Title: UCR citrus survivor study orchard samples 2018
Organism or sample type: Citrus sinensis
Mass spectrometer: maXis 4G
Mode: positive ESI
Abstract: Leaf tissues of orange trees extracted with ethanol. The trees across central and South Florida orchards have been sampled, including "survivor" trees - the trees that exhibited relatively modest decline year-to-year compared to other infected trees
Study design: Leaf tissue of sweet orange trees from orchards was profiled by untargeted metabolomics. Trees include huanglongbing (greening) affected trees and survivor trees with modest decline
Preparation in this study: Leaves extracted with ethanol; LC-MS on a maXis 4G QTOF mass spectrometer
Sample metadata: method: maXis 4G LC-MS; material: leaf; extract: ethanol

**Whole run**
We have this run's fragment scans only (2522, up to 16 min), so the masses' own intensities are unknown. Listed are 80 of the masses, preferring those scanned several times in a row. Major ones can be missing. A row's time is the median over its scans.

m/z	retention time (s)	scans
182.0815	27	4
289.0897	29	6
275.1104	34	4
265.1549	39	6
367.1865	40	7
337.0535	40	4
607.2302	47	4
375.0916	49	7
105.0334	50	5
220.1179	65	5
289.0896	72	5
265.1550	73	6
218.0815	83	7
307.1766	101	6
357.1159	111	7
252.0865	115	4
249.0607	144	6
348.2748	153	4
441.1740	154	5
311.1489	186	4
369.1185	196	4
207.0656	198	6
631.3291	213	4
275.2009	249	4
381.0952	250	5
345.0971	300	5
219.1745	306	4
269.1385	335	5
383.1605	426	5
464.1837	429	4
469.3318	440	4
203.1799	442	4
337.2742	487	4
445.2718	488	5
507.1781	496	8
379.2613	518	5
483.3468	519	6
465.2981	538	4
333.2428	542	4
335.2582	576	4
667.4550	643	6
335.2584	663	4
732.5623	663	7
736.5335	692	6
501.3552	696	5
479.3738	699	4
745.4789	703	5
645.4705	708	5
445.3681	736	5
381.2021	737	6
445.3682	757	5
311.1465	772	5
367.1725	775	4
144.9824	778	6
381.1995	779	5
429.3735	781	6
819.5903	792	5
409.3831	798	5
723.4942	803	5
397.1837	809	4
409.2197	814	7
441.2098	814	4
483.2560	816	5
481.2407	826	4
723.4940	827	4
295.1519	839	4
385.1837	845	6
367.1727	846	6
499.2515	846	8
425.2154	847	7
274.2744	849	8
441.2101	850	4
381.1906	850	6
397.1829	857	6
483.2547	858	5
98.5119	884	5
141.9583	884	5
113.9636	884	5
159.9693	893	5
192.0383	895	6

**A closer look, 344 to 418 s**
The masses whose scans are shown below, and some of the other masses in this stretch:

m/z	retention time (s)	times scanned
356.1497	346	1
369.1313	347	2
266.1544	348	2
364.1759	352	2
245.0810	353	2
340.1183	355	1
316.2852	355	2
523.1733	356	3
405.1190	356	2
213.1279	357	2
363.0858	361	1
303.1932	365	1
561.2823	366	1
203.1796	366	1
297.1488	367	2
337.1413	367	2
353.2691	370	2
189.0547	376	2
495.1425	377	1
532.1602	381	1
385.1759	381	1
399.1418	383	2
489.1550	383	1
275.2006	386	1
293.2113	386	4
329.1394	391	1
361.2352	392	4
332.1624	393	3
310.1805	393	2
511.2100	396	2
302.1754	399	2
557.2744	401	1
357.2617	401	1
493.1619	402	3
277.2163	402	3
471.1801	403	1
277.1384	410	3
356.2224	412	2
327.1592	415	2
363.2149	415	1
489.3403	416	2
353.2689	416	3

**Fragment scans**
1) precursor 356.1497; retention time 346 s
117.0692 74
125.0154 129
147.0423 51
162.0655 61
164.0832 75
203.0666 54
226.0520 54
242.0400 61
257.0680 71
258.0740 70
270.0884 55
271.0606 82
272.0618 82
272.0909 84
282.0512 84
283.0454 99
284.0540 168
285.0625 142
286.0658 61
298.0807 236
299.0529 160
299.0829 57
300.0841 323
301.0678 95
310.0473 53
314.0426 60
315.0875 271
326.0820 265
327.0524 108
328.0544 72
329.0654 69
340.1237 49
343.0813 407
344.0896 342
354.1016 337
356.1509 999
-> Best ion formula, uncertain: C20H22NO5+. Much of the strong signal is not assigned to this ion.

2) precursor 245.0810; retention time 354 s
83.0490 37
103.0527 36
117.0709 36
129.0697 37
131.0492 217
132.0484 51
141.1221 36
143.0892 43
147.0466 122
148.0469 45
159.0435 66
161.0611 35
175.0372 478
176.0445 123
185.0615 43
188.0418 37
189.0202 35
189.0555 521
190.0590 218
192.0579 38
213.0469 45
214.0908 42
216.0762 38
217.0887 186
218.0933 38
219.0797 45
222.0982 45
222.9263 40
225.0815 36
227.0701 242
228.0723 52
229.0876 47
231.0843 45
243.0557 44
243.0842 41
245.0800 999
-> The ion is C14H13O4+.

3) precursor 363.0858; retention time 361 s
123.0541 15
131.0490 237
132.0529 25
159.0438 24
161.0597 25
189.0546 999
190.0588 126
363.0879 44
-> Ranked ion formulas (unconfirmed): C13H19N2O8S+, score 0.32; C15H16N4O5P+, score 0.10.

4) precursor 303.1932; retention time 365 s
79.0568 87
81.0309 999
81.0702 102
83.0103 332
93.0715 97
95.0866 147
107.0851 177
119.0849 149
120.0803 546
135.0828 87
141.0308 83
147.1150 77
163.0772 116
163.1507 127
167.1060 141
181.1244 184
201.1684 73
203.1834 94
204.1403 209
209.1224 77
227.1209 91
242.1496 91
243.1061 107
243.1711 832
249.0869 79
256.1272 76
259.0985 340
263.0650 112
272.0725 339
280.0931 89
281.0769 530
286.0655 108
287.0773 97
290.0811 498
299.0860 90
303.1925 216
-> Precursor loses C2H4O2 to 243.1711. Low-mass fragments fit 107.0851 C8H11+, 81.0702 C6H9+.

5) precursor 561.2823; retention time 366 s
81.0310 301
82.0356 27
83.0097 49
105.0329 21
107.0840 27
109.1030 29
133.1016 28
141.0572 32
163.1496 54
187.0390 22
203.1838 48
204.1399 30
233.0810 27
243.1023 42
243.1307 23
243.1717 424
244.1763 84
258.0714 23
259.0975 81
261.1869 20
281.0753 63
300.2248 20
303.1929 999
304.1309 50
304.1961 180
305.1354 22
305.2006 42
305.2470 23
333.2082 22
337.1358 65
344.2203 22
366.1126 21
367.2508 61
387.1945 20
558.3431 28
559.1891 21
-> Best ion formula, uncertain: C32H42NaO7+. Estimated probability 0.53.
Peak assignments: m/z 303.1929 C17H28NaO3+ | m/z 259.0975 C15H15O4+ | m/z 243.1717 C15H24NaO+ | m/z 243.1023 C15H15O3+ | m/z 83.0097 C2H4NaO2+ | m/z 81.0310 C3H6NaO+

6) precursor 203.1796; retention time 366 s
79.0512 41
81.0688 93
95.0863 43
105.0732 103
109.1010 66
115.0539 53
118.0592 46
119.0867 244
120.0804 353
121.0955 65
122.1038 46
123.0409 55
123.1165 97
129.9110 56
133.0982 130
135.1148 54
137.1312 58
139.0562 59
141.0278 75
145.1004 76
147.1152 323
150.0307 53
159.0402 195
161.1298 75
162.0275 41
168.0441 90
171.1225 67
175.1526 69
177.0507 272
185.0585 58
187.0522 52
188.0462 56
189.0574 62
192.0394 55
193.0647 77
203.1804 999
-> Low-mass fragments fit 123.1165 C9H15+, 109.1010 C8H13+.

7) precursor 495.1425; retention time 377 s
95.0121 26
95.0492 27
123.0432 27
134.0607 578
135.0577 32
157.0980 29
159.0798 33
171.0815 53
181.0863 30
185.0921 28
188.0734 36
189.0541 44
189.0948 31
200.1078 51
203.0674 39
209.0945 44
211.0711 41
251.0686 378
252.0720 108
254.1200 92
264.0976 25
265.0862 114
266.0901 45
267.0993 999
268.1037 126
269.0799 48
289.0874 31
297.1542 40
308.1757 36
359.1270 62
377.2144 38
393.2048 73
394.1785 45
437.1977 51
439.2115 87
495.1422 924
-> Ion C28H24NaO7+, likely [M+Na]+ of C28H24O7; structure open. Another ion of the same compound would help confirm this. Estimated probability 0.77.
Peak assignments: m/z 495.1422 C28H24NaO7+ (precursor) | m/z 269.0799 C16H13O4+ | m/z 267.0993 C15H16NaO3+ | m/z 265.0862 C17H13O3+ | m/z 251.0686 C14H12NaO3+ | m/z 209.0945 C13H14NaO+ | m/z 189.0541 C11H9O3+

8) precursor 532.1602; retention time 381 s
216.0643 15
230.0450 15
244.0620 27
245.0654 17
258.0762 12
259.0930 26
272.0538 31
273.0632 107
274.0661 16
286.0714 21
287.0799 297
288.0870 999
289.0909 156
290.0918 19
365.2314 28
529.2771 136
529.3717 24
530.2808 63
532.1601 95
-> Ion C29H26NO9+, likely [M+H]+ of C29H25NO9; structure open. Estimated probability 0.80.
Peak assignments: m/z 532.1601 C29H26NO9+ (precursor) | m/z 288.0870 C15H14NO5+ | m/z 287.0799 C15H13NO5+• | m/z 273.0632 C14H11NO5+•
Ranked candidates for C29H25NO9 [M+H]+: COc1cc(O)c2c(=O)c3ccc(O)c(OC4c5c(ccc6ccc(=O)oc56)OC(C)(C)C4O)c3n(C)c2c1 0.45 | other 0.55

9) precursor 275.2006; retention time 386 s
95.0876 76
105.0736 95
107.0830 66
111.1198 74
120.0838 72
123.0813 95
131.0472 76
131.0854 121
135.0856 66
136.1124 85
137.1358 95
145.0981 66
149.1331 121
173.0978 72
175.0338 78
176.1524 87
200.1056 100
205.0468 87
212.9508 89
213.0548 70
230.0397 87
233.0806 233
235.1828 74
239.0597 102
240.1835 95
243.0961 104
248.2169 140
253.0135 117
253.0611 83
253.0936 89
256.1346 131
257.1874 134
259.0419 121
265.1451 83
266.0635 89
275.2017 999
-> Best ion formula, uncertain: C18H27O2+.

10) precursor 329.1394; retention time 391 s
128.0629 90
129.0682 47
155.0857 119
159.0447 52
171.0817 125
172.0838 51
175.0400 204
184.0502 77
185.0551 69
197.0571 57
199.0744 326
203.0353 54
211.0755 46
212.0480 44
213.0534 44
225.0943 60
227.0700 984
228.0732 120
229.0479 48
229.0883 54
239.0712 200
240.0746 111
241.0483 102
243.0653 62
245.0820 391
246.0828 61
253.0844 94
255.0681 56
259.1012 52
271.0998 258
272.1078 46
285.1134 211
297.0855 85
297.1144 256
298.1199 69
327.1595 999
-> The ion is C19H21O5+. A better scan would help confirm this.

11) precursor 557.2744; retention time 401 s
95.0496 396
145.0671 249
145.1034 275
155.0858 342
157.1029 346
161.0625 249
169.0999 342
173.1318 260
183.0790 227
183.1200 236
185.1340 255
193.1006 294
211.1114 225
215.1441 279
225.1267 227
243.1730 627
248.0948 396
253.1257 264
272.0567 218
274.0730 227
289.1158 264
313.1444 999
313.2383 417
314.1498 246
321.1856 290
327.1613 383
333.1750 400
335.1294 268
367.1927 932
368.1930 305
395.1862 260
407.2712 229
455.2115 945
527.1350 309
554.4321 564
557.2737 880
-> Best ion formula, uncertain: C31H41O9+. A better scan would help confirm this.

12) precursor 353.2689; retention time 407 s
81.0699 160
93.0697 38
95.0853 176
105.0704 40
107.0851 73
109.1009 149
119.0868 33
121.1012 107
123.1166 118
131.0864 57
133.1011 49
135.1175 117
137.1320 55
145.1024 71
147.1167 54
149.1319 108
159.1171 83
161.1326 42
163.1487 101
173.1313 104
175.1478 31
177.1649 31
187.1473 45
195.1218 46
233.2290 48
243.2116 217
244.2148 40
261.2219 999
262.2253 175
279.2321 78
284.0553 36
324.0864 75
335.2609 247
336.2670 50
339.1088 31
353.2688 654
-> The ion is C21H37O4+. Estimated probability 1.00.
Peak assignments: m/z 353.2688 C21H37O4+ (precursor) | m/z 279.2321 C18H31O2+ loss of C3H6O2 | m/z 261.2219 C18H29O+ loss of C3H8O3 | m/z 243.2116 C18H27+ | m/z 187.1473 C14H19+ | m/z 163.1487 C12H19+ | m/z 161.1326 C12H17+ | m/z 159.1171 C12H15+ | m/z 149.1319 C11H17+ | m/z 147.1167 C11H15+ | m/z 137.1320 C10H17+ | m/z 135.1175 C10H15+ | m/z 133.1011 C10H13+ | m/z 131.0864 C10H11+ | m/z 123.1166 C9H15+ | m/z 121.1012 C9H13+ | m/z 109.1009 C8H13+ | m/z 107.0851 C8H11+ | m/z 105.0704 C8H9+ | m/z 95.0853 C7H11+ | m/z 81.0699 C6H9+

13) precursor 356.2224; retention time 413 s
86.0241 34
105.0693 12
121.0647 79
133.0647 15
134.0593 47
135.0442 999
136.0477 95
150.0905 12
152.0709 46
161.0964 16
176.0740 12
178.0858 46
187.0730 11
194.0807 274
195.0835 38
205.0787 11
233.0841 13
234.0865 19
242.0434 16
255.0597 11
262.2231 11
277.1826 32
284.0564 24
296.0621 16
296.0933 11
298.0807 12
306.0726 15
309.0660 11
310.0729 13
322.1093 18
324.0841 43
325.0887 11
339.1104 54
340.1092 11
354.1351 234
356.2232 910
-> The ion is C22H30NO3+. Estimated probability 0.93.
Peak assignments: m/z 356.2232 C22H30NO3+ (precursor) | m/z 194.0807 C10H12NO3+ | m/z 178.0858 C10H12NO2+ | m/z 152.0709 C8H10NO2+ | m/z 135.0442 C8H7O2+ | m/z 134.0593 C8H8NO+ | m/z 121.0647 C8H9O+

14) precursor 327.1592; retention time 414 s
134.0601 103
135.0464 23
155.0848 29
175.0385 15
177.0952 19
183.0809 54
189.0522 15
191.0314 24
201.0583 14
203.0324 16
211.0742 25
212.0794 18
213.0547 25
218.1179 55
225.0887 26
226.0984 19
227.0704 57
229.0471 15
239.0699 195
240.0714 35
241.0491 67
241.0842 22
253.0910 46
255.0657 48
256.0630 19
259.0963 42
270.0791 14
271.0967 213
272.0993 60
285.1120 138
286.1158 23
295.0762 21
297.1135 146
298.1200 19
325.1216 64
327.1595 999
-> Ion C20H23O4+, likely [M+H]+ of C20H22O4; structure open. Estimated probability 0.96.
Peak assignments: m/z 327.1595 C20H23O4+ (precursor) | m/z 297.1135 C18H17O4+ loss of C2H6 | m/z 285.1120 C17H17O4+ loss of C3H6 | m/z 271.0967 C16H15O4+ loss of C4H8 | m/z 259.0963 C15H15O4+ loss of C5H8 | m/z 255.0657 C15H11O4+ loss of C5H12 | m/z 241.0491 C14H9O4+ loss of C6H14 | m/z 239.0699 C15H11O3+ loss of C5H12O | m/z 227.0704 C14H11O3+ | m/z 213.0547 C13H9O3+ | m/z 183.0809 C13H11O+ | m/z 175.0385 C10H7O3+ | m/z 155.0848 C12H11+
Ranked candidates for C20H22O4 [M+H]+: Dentatin, C=CC(C)(C)c1c2c(c(OC)c3ccc(=O)oc13)C=CC(C)(C)O2 0.29 | C=CC(C)(C)c1c(OC)c2c(c3ccc(=O)oc13)OC(C)(C)C=C2 0.17 | other 0.54

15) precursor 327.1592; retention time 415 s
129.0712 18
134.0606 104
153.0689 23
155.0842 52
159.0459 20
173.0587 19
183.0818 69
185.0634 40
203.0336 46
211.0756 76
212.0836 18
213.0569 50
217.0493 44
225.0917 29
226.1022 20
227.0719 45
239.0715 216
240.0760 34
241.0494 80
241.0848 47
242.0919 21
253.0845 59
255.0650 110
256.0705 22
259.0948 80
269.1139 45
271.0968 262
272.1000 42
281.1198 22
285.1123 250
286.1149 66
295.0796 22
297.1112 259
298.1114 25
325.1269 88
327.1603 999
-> Ion C20H23O4+, likely [M+H]+ of C20H22O4; structure open. Estimated probability 0.97.
Peak assignments: m/z 327.1603 C20H23O4+ (precursor) | m/z 297.1112 C18H17O4+ loss of C2H6 | m/z 285.1123 C17H17O4+ loss of C3H6 | m/z 271.0968 C16H15O4+ loss of C4H8 | m/z 255.0650 C15H11O4+ loss of C5H12 | m/z 241.0494 C14H9O4+ loss of C6H14 | m/z 225.0917 C15H13O2+ | m/z 217.0493 C12H9O4+ | m/z 211.0756 C14H11O2+ | m/z 203.0336 C11H7O4+
Ranked candidates for C20H22O4 [M+H]+: Dentatin, C=CC(C)(C)c1c2c(c(OC)c3ccc(=O)oc13)C=CC(C)(C)O2 0.29 | C=CC(C)(C)c1c(OC)c2c(c3ccc(=O)oc13)OC(C)(C)C=C2 0.17 | other 0.54

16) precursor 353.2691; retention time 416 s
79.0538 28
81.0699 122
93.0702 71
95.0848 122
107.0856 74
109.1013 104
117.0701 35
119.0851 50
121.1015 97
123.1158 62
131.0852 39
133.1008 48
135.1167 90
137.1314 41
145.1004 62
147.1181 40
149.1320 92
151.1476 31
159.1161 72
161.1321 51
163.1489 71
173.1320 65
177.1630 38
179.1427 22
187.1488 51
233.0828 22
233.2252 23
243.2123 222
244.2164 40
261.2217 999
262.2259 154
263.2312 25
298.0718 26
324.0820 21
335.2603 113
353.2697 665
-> The ion is C21H37O4+. Estimated probability 1.00. Class: Fatty Acyls.
Peak assignments: m/z 353.2697 C21H37O4+ (precursor) | m/z 261.2217 C18H29O+ loss of C3H8O3 | m/z 187.1488 C14H19+ | m/z 173.1320 C13H17+ | m/z 163.1489 C12H19+ | m/z 161.1321 C12H17+ | m/z 159.1161 C12H15+ | m/z 149.1320 C11H17+ | m/z 145.1004 C11H13+ | m/z 135.1167 C10H15+ | m/z 133.1008 C10H13+ | m/z 121.1015 C9H13+ | m/z 119.0851 C9H11+ | m/z 109.1013 C8H13+ | m/z 107.0856 C8H11+ | m/z 95.0848 C7H11+ | m/z 93.0702 C7H9+ | m/z 81.0699 C6H9+

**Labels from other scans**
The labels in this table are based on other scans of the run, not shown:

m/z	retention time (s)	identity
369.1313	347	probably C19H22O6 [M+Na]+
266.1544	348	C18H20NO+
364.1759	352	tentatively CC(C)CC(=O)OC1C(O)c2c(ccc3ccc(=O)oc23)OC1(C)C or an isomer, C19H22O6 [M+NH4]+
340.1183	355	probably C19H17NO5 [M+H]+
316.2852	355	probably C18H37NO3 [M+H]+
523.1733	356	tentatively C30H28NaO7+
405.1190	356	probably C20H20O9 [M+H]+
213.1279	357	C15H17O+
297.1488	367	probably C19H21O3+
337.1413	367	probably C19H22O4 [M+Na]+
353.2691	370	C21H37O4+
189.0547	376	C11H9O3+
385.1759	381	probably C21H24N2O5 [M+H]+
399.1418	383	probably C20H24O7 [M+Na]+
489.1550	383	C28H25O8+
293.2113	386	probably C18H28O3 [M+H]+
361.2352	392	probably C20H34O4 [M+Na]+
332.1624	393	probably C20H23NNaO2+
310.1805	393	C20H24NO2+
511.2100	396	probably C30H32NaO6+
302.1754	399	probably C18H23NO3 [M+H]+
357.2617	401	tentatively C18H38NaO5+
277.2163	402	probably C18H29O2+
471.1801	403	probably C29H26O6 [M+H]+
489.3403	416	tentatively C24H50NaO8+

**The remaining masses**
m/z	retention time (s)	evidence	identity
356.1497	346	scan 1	tentatively C20H22NO5+ (the spectrum may be mixed)
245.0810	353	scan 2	probably C14H13O4+
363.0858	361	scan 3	unknown
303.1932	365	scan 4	unknown
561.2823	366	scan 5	tentatively C32H42NaO7+
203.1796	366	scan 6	unknown
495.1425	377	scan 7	probably C28H24O7 [M+Na]+
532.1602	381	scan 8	probably C29H25NO9 [M+H]+
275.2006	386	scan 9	tentatively C18H27O2+
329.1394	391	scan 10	probably C19H21O5+
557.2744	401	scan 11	tentatively C31H41O9+
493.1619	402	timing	probably [M+Na]+ of the molecule that gives 471.1801 (C29H26O6)
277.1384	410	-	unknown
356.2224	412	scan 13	C22H30NO3+
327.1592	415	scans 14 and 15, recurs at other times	probably C20H22O4 [M+H]+ (perhaps background, or a peak's tail)
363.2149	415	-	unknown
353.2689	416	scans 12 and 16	C21H37O4+

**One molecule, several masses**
- At 403 s, 2 masses probably come from one molecule, C29H26O6: 471.1801 [M+H]+ and 493.1619 [M+Na]+.